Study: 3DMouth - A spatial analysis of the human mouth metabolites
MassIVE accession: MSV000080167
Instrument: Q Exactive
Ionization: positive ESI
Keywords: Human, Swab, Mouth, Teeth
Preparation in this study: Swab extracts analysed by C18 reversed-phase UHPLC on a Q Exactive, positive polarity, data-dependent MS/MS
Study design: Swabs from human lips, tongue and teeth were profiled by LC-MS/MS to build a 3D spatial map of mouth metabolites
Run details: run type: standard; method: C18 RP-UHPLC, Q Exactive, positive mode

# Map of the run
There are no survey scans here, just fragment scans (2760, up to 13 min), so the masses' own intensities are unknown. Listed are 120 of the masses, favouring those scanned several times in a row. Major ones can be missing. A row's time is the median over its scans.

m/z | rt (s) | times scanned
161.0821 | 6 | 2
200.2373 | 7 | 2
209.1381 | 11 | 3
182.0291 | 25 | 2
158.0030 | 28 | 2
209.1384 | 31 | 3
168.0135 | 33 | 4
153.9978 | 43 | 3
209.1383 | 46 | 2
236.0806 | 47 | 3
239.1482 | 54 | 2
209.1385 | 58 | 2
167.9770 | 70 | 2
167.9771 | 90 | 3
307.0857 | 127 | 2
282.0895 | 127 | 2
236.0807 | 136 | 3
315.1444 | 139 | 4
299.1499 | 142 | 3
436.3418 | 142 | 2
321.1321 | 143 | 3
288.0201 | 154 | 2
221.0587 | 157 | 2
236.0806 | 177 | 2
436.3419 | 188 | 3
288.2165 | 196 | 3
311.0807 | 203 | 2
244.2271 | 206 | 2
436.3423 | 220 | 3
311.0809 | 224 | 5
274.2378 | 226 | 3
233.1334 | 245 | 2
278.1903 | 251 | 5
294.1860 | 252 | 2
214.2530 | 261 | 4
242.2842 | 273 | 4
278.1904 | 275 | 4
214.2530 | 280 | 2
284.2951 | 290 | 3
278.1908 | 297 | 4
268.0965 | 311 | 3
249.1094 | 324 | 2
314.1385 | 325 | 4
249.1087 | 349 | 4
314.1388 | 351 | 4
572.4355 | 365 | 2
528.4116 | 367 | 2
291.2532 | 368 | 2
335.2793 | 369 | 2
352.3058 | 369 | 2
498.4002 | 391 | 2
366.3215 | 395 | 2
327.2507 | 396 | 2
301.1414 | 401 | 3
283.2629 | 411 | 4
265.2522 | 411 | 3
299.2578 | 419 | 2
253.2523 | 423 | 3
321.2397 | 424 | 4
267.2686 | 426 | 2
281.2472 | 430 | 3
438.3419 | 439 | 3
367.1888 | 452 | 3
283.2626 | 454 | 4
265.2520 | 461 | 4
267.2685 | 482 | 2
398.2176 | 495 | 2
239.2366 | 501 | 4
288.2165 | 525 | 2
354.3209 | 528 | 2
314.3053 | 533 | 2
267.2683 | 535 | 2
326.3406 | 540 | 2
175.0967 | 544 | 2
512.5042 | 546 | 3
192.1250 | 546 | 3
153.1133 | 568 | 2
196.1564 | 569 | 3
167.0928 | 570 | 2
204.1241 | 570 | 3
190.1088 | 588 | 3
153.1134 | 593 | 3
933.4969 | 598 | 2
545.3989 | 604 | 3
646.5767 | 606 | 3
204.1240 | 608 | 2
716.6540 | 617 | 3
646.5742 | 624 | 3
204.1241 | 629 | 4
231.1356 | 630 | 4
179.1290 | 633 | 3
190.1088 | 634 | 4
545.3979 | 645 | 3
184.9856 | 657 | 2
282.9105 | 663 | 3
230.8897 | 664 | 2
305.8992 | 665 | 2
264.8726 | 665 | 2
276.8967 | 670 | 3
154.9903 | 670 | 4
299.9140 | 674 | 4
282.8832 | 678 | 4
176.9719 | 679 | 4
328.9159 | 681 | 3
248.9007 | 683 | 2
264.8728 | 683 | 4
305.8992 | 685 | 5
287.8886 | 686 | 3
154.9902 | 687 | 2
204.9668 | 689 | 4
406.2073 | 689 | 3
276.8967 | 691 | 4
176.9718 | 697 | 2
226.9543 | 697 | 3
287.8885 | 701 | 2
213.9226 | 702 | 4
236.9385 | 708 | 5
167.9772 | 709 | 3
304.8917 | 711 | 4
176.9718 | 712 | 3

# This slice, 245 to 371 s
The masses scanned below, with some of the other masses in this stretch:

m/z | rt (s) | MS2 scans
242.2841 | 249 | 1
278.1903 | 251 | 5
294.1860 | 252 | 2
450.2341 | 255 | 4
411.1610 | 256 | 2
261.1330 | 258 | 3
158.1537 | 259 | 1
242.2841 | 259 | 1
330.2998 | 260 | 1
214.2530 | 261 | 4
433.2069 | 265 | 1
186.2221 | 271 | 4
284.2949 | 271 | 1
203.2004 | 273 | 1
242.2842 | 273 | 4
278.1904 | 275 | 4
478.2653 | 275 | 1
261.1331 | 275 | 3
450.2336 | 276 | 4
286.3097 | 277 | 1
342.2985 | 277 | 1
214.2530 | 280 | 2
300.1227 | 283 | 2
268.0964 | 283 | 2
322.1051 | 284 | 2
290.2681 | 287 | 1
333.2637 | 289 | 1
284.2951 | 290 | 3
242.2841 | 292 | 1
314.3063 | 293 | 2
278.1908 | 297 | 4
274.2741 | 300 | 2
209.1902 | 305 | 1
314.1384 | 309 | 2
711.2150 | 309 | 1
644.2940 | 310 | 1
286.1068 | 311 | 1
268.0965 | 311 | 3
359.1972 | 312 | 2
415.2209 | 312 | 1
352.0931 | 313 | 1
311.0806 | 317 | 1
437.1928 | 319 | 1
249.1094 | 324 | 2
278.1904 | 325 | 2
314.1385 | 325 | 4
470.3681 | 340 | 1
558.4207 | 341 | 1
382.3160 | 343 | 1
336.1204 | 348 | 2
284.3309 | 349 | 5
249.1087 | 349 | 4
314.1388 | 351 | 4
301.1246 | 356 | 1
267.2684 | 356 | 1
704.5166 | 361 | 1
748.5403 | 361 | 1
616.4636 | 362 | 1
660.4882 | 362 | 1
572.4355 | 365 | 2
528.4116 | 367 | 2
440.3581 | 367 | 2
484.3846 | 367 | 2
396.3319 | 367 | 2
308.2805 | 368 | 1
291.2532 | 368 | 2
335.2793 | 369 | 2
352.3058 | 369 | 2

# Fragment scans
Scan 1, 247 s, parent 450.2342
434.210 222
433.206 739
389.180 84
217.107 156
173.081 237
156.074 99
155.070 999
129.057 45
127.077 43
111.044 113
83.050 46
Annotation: Likely 1,4,7,14,17,20-hexaoxacyclohexacosane-8,13,21,26-tetrone, O=C1CCCCC(=O)OCCOCCOC(=O)CCCCC(=O)OCCOCCO1 (C20H32O10, [M+NH4]+). Confidence 0.74. Class: Carboxylic acids and derivatives.
Structure candidates for C20H32O10 [M+NH4]+, most likely first:
  0.74 1,4,7,14,17,20-hexaoxacyclohexacosane-8,13,21,26-tetrone, O=C1CCCCC(=O)OCCOCCOC(=O)CCCCC(=O)OCCOCCO1
  0.26 not listed
Assigned peaks:
  83.050: C5H7O+
  111.044: C6H7O2+
  127.077: C7H11O2+
  129.057: C6H9O3+
  155.070: C8H11O3+
  173.081: C8H13O4+
  217.107: C10H17O5+
  389.180: C18H29O9+ (loss of C2H7NO)
  433.206: C20H33O10+ (loss of NH3)

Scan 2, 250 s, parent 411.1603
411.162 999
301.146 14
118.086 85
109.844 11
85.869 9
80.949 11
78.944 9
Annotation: Tentative composition C18H28NaO9+. Another ion of the same compound would help confirm this.

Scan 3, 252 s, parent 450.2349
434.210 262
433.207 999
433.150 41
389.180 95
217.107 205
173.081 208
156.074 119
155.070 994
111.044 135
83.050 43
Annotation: Likely 1,4,7,14,17,20-hexaoxacyclohexacosane-8,13,21,26-tetrone, O=C1CCCCC(=O)OCCOCCOC(=O)CCCCC(=O)OCCOCCO1 (C20H32O10, [M+NH4]+). Confidence 0.74.
Structure candidates for C20H32O10 [M+NH4]+, most likely first:
  0.74 1,4,7,14,17,20-hexaoxacyclohexacosane-8,13,21,26-tetrone, O=C1CCCCC(=O)OCCOCCOC(=O)CCCCC(=O)OCCOCCO1
  0.26 not listed
Assigned peaks:
  83.050: C5H7O+
  111.044: C6H7O2+
  155.070: C8H11O3+
  173.081: C8H13O4+
  217.107: C10H17O5+
  389.180: C18H29O9+ (loss of C2H7NO)
  433.207: C20H33O10+ (loss of NH3)

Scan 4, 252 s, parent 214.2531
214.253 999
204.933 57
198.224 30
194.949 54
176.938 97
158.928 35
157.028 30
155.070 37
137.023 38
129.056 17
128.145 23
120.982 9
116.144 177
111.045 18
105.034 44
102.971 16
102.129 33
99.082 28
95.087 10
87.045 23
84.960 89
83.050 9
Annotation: Tentative composition C14H32N+. A better scan would help confirm this.

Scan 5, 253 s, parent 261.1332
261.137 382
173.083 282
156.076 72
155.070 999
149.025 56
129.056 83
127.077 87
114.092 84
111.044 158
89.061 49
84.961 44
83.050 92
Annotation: Likely magnesium adduct ion: MgC12H19N3O2+. Confidence 0.65.

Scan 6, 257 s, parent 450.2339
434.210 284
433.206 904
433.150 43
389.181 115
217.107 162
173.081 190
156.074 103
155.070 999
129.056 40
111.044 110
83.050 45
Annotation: Likely 1,4,7,14,17,20-hexaoxacyclohexacosane-8,13,21,26-tetrone, O=C1CCCCC(=O)OCCOCCOC(=O)CCCCC(=O)OCCOCCO1 (C20H32O10, [M+NH4]+). Confidence 0.74.
Structure candidates for C20H32O10 [M+NH4]+, most likely first:
  0.74 1,4,7,14,17,20-hexaoxacyclohexacosane-8,13,21,26-tetrone, O=C1CCCCC(=O)OCCOCCOC(=O)CCCCC(=O)OCCOCCO1
  0.26 not listed
Assigned peaks:
  83.050: C5H7O+
  111.044: C6H7O2+
  129.056: C6H9O3+
  155.070: C8H11O3+
  173.081: C8H13O4+
  217.107: C10H17O5+
  389.181: C18H29O9+ (loss of C2H7NO)
  433.206: C20H33O10+ (loss of NH3)

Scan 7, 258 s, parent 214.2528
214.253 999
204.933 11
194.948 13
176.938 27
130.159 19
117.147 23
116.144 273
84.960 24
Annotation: The ion is C14H32N+. Confidence 0.98. Class: Organonitrogen compounds. A better scan would help confirm this.
Assigned peaks:
  116.144: C7H18N+ (loss of C7H14)
  130.159: C8H20N+ (loss of C6H12)
  214.253: precursor

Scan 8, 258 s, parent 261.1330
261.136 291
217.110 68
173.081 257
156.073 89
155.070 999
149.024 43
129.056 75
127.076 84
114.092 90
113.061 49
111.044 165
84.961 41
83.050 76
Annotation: Likely magnesium adduct ion: MgC12H19N3O2+. Confidence 0.65.

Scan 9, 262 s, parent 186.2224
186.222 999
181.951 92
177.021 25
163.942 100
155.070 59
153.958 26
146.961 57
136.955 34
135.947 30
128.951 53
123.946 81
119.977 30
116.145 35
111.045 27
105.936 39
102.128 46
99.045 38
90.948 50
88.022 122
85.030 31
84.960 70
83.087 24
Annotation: Tentative composition C12H28N+. Possibly formed in the source.

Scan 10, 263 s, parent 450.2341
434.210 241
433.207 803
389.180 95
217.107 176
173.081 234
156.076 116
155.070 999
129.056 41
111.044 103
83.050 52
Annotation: Likely 1,4,7,14,17,20-hexaoxacyclohexacosane-8,13,21,26-tetrone, O=C1CCCCC(=O)OCCOCCOC(=O)CCCCC(=O)OCCOCCO1 (C20H32O10, [M+NH4]+). Confidence 0.74.
Structure candidates for C20H32O10 [M+NH4]+, most likely first:
  0.74 1,4,7,14,17,20-hexaoxacyclohexacosane-8,13,21,26-tetrone, O=C1CCCCC(=O)OCCOCCOC(=O)CCCCC(=O)OCCOCCO1
  0.26 not listed
Assigned peaks:
  83.050: C5H7O+
  111.044: C6H7O2+
  129.056: C6H9O3+
  155.070: C8H11O3+
  173.081: C8H13O4+
  217.107: C10H17O5+
  389.180: C18H29O9+ (loss of C2H7NO)
  433.207: C20H33O10+ (loss of NH3)

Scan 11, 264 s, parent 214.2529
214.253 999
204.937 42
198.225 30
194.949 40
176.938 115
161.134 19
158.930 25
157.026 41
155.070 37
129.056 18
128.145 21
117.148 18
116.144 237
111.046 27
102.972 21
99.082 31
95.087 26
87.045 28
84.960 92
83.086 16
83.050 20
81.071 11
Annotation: Tentative composition C14H32N+. A better scan would help confirm this.

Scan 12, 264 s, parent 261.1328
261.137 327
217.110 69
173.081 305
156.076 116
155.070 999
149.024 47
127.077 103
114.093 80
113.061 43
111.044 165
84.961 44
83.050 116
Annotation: Likely magnesium adduct ion: MgC12H19N3O2+. Confidence 0.65.

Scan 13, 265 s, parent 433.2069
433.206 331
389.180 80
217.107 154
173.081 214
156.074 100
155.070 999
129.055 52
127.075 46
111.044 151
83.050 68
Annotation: [M+H]+ of C20H32O10; best candidate, uncertain: 1,4,7,14,17,20-hexaoxacyclohexacosane-8,13,21,26-tetrone, O=C1CCCCC(=O)OCCOCCOC(=O)CCCCC(=O)OCCOCCO1. Confidence 0.67. Class: Carboxylic acids and derivatives.
Structure candidates for C20H32O10 [M+H]+, most likely first:
  0.67 1,4,7,14,17,20-hexaoxacyclohexacosane-8,13,21,26-tetrone, O=C1CCCCC(=O)OCCOCCOC(=O)CCCCC(=O)OCCOCCO1
  0.33 not listed
Assigned peaks:
  83.050: C5H7O+
  111.044: C6H7O2+
  127.075: C7H11O2+
  129.055: C6H9O3+
  155.070: C8H11O3+
  173.081: C8H13O4+
  217.107: C10H17O5+
  389.180: C18H29O9+ (loss of C2H4O)
  433.206: precursor

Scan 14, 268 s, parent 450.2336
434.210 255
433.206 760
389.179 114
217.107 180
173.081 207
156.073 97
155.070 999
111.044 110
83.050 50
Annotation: Likely 1,4,7,14,17,20-hexaoxacyclohexacosane-8,13,21,26-tetrone, O=C1CCCCC(=O)OCCOCCOC(=O)CCCCC(=O)OCCOCCO1 (C20H32O10, [M+NH4]+). Confidence 0.74.
Structure candidates for C20H32O10 [M+NH4]+, most likely first:
  0.74 1,4,7,14,17,20-hexaoxacyclohexacosane-8,13,21,26-tetrone, O=C1CCCCC(=O)OCCOCCOC(=O)CCCCC(=O)OCCOCCO1
  0.26 not listed
Assigned peaks:
  83.050: C5H7O+
  111.044: C6H7O2+
  155.070: C8H11O3+
  173.081: C8H13O4+
  217.107: C10H17O5+
  389.179: C18H29O9+ (loss of C2H7NO)
  433.206: C20H33O10+ (loss of NH3)

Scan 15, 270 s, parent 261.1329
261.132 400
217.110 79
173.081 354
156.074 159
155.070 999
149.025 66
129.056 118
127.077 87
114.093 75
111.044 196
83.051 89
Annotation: Likely magnesium adduct ion: MgC12H19N3O2+. Confidence 0.65.

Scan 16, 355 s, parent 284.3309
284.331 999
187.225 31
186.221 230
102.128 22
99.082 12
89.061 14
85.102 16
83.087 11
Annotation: Tentative composition C19H42N+. Confidence 0.77.
Assigned peaks:
  83.087: C6H11+
  85.102: C6H13+
  102.128: C6H16N+
  186.221: C12H28N+ (loss of C7H14)
  284.331: precursor

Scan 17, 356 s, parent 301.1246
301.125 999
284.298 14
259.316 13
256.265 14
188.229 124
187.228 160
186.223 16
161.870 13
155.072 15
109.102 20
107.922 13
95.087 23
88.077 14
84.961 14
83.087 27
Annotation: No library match. No confident formula. Fragments with one fitting formula: 95.087 C7H11+, 88.077 C4H10NO+, 83.087 C6H11+.

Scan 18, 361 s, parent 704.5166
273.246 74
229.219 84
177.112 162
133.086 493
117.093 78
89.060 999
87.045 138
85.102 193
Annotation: [M+NH4]+ of C34H70O13; a weak lead is CCCCCCCCCCOCCOCCOCCOCCOCCOCCOCCOCCOCCOCCOCCOCCO or something close to it. Confidence 0.54.
Assigned peaks:
  85.102: C6H13+
  87.045: C4H7O2+
  89.060: C4H9O2+
  117.093: C6H13O2+
  133.086: C6H13O3+
  177.112: C8H17O4+
  229.219: C14H29O2+
  273.246: C16H33O3+

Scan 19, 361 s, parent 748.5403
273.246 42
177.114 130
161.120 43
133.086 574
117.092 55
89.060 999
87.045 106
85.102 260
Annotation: [M+NH4]+ of C36H74O14; a weak lead is CCCCCCCCCCOCCOCCOCCOCCOCCOCCOCCOCCOCCOCCOCCOCCOCCO or something close to it. Confidence 0.58. Class: Organooxygen compounds.
Assigned peaks:
  85.102: C6H13+
  87.045: C4H7O2+
  89.060: C4H9O2+
  117.092: C6H13O2+
  133.086: C6H13O3+
  177.114: C8H17O4+

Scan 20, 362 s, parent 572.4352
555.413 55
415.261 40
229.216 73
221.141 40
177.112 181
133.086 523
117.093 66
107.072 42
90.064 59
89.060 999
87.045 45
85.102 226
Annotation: [M+NH4]+ of C28H58O10; a weak lead is CCCCCCCCCCOCCOCCOCCOCCOCCOCCOCCOCCOCCO or something close to it. Confidence 0.52.
Assigned peaks:
  85.102: C6H13+
  87.045: C4H7O2+
  89.060: C4H9O2+
  107.072: C4H11O3+
  117.093: C6H13O2+
  133.086: C6H13O3+
  177.112: C8H17O4+
  221.141: C10H21O5+
  229.216: C14H29O2+
  555.413: C28H59O10+ (loss of NH3)

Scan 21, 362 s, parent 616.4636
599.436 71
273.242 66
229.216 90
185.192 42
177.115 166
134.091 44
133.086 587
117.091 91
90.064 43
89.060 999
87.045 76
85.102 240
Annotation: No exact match. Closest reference: Polidocanol, CCCCCCCCCCCCOCCOCCOCCOCCOCCOCCOCCOCCOCCO ([M+NH4]+ 600.4681), shifted by +15.9949 (+O). 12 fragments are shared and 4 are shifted. Likely C30H62O11, observed as [M+NH4]+. Likely change: an extra oxygen (hydroxylated or oxidized form). The scaffold is a hypothesis.
Assigned peaks:
  85.102: C6H13+
  87.045: C4H7O2+
  89.060: C4H9O2+
  117.091: C6H13O2+
  133.086: C6H13O3+
  177.115: C8H17O4+
  185.192: C12H25O+
  229.216: C14H29O2+
  273.242: C16H33O3+
  599.436: C30H63O11+ (loss of NH3)

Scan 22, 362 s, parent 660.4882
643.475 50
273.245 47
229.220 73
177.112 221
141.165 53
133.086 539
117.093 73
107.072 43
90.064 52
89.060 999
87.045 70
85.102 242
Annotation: [M+NH4]+ of C32H66O12; a weak lead is CCCCCCCCCCOCCOCCOCCOCCOCCOCCOCCOCCOCCOCCOCCO or something close to it. Confidence 0.59.
Assigned peaks:
  85.102: C6H13+
  87.045: C4H7O2+
  89.060: C4H9O2+
  107.072: C4H11O3+
  117.093: C6H13O2+
  133.086: C6H13O3+
  141.165: C10H21+
  177.112: C8H17O4+
  229.220: C14H29O2+
  273.245: C16H33O3+

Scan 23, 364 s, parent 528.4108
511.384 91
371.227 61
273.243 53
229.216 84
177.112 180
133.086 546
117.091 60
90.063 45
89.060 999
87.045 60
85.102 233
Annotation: [M+NH4]+ of C26H54O9; a weak lead is CCCCCCCCCCOCCOCCOCCOCCOCCOCCOCCOCCO or something close to it. Confidence 0.69. Class: Organooxygen compounds.
Assigned peaks:
  85.102: C6H13+
  87.045: C4H7O2+
  89.060: C4H9O2+
  117.091: C6H13O2+
  133.086: C6H13O3+
  177.112: C8H17O4+
  229.216: C14H29O2+
  273.243: C16H33O3+
  371.227: C16H35O9+
  511.384: C26H55O9+ (loss of NH3)

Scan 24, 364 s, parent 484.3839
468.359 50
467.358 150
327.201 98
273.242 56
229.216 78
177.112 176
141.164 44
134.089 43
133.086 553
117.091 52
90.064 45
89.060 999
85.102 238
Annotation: [M+NH4]+ of C24H50O8; a weak lead is CCCCCCCCCCOCCOCCOCCOCCOCCOCCOCCO or something close to it. Confidence 0.66.
Assigned peaks:
  85.102: C6H13+
  89.060: C4H9O2+
  117.091: C6H13O2+
  133.086: C6H13O3+
  141.164: C10H21+
  177.112: C8H17O4+
  229.216: C14H29O2+
  327.201: C14H31O8+
  467.358: C24H51O8+ (loss of NH3)

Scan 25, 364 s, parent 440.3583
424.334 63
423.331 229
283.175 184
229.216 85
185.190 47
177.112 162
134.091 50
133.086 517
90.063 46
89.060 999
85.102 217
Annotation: C22H50NO7+; most likely C22H46O7 as [M+NH4]+. No structure assigned. Confidence 1.00. Class: Organooxygen compounds.
Structure candidates for C22H46O7 [M+NH4]+, most likely first:
  0.45 CCCCCCCCCCOCCOCCOCCOCCOCCOCCO
  0.06 CC(C)CCCCCCCOCCOCCOCCOCCOCCOCCO
  0.49 not listed
Assigned peaks:
  85.102: C6H13+
  89.060: C4H9O2+
  133.086: C6H13O3+
  177.112: C8H17O4+
  185.190: C12H25O+
  229.216: C14H29O2+
  283.175: C12H27O7+
  423.331: C22H47O7+ (loss of NH3)

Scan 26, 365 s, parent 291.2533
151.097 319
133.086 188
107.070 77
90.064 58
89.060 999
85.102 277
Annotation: C16H35O4+; most likely C16H34O4 as [M+H]+. No structure assigned. Confidence 1.00.
Assigned peaks:
  85.102: C6H13+
  107.070: C4H11O3+
  151.097: C6H15O4+

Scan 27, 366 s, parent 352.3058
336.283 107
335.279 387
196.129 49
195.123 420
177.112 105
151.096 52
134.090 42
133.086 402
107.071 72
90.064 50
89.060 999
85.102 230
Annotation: C18H42NO5+; most likely C18H38O5 as [M+NH4]+. No structure assigned. Confidence 0.99. Class: Organooxygen compounds.
Structure candidates for C18H38O5 [M+NH4]+, most likely first:
  0.37 2-[2-[2-(2-decoxyethoxy)ethoxy]ethoxy]ethanol, CCCCCCCCCCOCCOCCOCCOCCO
  0.05 2-[2-[2-[2-(8-methylnonoxy)ethoxy]ethoxy]ethoxy]ethanol, CC(C)CCCCCCCOCCOCCOCCOCCO
  0.58 not listed
Assigned peaks:
  85.102: C6H13+
  107.071: C4H11O3+
  151.096: C6H15O4+
  195.123: C8H19O5+
  335.279: C18H39O5+ (loss of NH3)

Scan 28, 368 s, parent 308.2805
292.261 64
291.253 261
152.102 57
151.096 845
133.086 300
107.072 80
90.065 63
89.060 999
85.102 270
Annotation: Elutes with scan 26, and together they fit one molecule, C16H34O4, as [M+H]+ there and [M+NH4]+ here. [M+NH4]+ of C16H34O4; a weak lead is 2-[2-(2-decoxyethoxy)ethoxy]ethanol, CCCCCCCCCCOCCOCCOCCO or something close to it. Confidence 0.56.
Assigned peaks:
  85.102: C6H13+
  107.072: C4H11O3+
  151.096: C6H15O4+
  291.253: C16H35O4+ (loss of NH3)

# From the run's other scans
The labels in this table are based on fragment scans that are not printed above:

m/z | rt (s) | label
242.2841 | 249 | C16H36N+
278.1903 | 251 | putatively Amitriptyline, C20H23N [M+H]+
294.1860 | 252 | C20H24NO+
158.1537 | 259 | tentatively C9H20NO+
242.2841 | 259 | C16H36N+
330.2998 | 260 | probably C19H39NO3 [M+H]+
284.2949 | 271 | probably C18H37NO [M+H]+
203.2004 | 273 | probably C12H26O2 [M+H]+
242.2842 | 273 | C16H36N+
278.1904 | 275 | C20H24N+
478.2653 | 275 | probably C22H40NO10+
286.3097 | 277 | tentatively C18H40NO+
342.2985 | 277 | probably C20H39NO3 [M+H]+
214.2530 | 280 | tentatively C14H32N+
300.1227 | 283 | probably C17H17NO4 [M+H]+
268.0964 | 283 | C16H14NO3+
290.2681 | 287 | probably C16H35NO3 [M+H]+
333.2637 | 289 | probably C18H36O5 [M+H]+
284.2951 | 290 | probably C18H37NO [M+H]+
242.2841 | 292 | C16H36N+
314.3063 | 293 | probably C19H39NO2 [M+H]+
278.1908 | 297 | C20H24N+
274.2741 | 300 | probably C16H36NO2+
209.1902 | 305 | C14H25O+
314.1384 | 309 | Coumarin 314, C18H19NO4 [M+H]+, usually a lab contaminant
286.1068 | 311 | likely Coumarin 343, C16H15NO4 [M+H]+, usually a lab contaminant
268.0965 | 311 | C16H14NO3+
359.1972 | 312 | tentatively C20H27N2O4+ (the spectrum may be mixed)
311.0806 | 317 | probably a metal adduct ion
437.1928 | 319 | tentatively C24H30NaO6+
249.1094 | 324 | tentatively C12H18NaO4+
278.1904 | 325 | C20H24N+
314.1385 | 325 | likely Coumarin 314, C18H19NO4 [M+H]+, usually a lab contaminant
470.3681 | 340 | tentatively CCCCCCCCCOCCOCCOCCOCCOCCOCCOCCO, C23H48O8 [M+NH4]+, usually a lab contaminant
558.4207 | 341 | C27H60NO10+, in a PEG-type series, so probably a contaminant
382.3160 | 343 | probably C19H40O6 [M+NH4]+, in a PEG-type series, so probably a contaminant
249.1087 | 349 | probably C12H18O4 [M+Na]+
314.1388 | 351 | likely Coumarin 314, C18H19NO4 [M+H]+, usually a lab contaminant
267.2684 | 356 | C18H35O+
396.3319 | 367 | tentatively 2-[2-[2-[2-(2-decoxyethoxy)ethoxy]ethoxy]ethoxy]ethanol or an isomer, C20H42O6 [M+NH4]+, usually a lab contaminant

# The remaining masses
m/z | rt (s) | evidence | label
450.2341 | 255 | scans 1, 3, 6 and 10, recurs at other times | likely 1,4,7,14,17,20-hexaoxacyclohexacosane-8,13,21,26-tetrone, C20H32O10 [M+NH4]+, usually a lab contaminant (perhaps background, or a peak's tail)
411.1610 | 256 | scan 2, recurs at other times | tentatively C18H28NaO9+ (perhaps background, or a peak's tail)
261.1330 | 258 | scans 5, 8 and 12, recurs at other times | probably a magnesium adduct ion (perhaps background, or a peak's tail)
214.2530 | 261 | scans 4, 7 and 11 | tentatively C14H32N+
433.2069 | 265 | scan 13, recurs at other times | tentatively 1,4,7,14,17,20-hexaoxacyclohexacosane-8,13,21,26-tetrone, C20H32O10 [M+H]+, usually a lab contaminant (perhaps background, or a peak's tail)
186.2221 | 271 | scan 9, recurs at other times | tentatively C12H28N+ (perhaps background, or a peak's tail)
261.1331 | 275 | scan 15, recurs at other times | probably a magnesium adduct ion (perhaps background, or a peak's tail)
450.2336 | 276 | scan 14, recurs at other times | likely 1,4,7,14,17,20-hexaoxacyclohexacosane-8,13,21,26-tetrone, C20H32O10 [M+NH4]+, usually a lab contaminant (perhaps background, or a peak's tail)
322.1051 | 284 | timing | probably [M+Na]+ of the molecule that gives 300.1227 (C17H17NO4)
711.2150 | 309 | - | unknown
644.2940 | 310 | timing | probably [2M+NH4]+ of the molecule that gives 314.1384 (Coumarin 314), usually a lab contaminant
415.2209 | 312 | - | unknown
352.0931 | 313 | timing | probably [M+K]+ of the molecule that gives 314.1384 (Coumarin 314), usually a lab contaminant
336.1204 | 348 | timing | probably [M+Na]+ of the molecule that gives 314.1388 (likely Coumarin 314), usually a lab contaminant
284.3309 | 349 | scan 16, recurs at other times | tentatively C19H42N+ (perhaps background, or a peak's tail)
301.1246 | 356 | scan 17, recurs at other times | unknown (perhaps background, or a peak's tail)
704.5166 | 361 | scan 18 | tentatively CCCCCCCCCCOCCOCCOCCOCCOCCOCCOCCOCCOCCOCCOCCOCCO or an isomer, C34H70O13 [M+NH4]+, usually a lab contaminant
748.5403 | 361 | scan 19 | tentatively CCCCCCCCCCOCCOCCOCCOCCOCCOCCOCCOCCOCCOCCOCCOCCOCCO or an isomer, C36H74O14 [M+NH4]+, usually a lab contaminant
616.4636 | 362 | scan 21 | probably C30H62O11 [M+NH4]+, in a PEG-type series, so probably a contaminant
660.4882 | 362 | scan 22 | tentatively CCCCCCCCCCOCCOCCOCCOCCOCCOCCOCCOCCOCCOCCOCCO or an isomer, C32H66O12 [M+NH4]+, usually a lab contaminant
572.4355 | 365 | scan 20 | tentatively CCCCCCCCCCOCCOCCOCCOCCOCCOCCOCCOCCOCCO or an isomer, C28H58O10 [M+NH4]+, usually a lab contaminant
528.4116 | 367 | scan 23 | tentatively CCCCCCCCCCOCCOCCOCCOCCOCCOCCOCCOCCO or an isomer, C26H54O9 [M+NH4]+, usually a lab contaminant
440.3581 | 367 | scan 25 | probably C22H46O7 [M+NH4]+, in a PEG-type series, so probably a contaminant
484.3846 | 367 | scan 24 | tentatively CCCCCCCCCCOCCOCCOCCOCCOCCOCCOCCO or an isomer, C24H50O8 [M+NH4]+, usually a lab contaminant
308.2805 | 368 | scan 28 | tentatively 2-[2-(2-decoxyethoxy)ethoxy]ethanol or an isomer, C16H34O4 [M+NH4]+, usually a lab contaminant
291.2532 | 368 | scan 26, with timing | probably [M+H]+ of the molecule that gives 308.2805 (tentatively 2-[2-(2-decoxyethoxy)ethoxy]ethanol or an isomer), usually a lab contaminant
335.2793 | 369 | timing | probably [M+H]+ of the molecule that gives 352.3058 (C18H38O5), in a PEG-type series, so probably a contaminant
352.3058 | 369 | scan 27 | probably C18H38O5 [M+NH4]+, in a PEG-type series, so probably a contaminant

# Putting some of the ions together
- At 283 s, 2 masses probably come from one molecule, C17H17NO4: 300.1227 [M+H]+ and 322.1051 [M+Na]+.
- At 309 s, 3 masses probably come from one molecule, Coumarin 314 (C18H19NO4), usually a lab contaminant: 314.1384 [M+H]+, 352.0931 [M+K]+ and 644.2940 [2M+NH4]+.
- At 351 s, 2 masses probably come from one molecule, likely Coumarin 314 (C18H19NO4), usually a lab contaminant: 314.1388 [M+H]+ and 336.1204 [M+Na]+.
- At 368 s, 2 masses probably come from one molecule, tentatively 2-[2-(2-decoxyethoxy)ethoxy]ethanol or an isomer (C16H34O4), usually a lab contaminant: 308.2805 [M+NH4]+ and 291.2532 [M+H]+.
- At 369 s, 2 masses probably come from one molecule, C18H38O5, in a PEG-type series, so probably a contaminant: 352.3058 [M+NH4]+ and 335.2793 [M+H]+.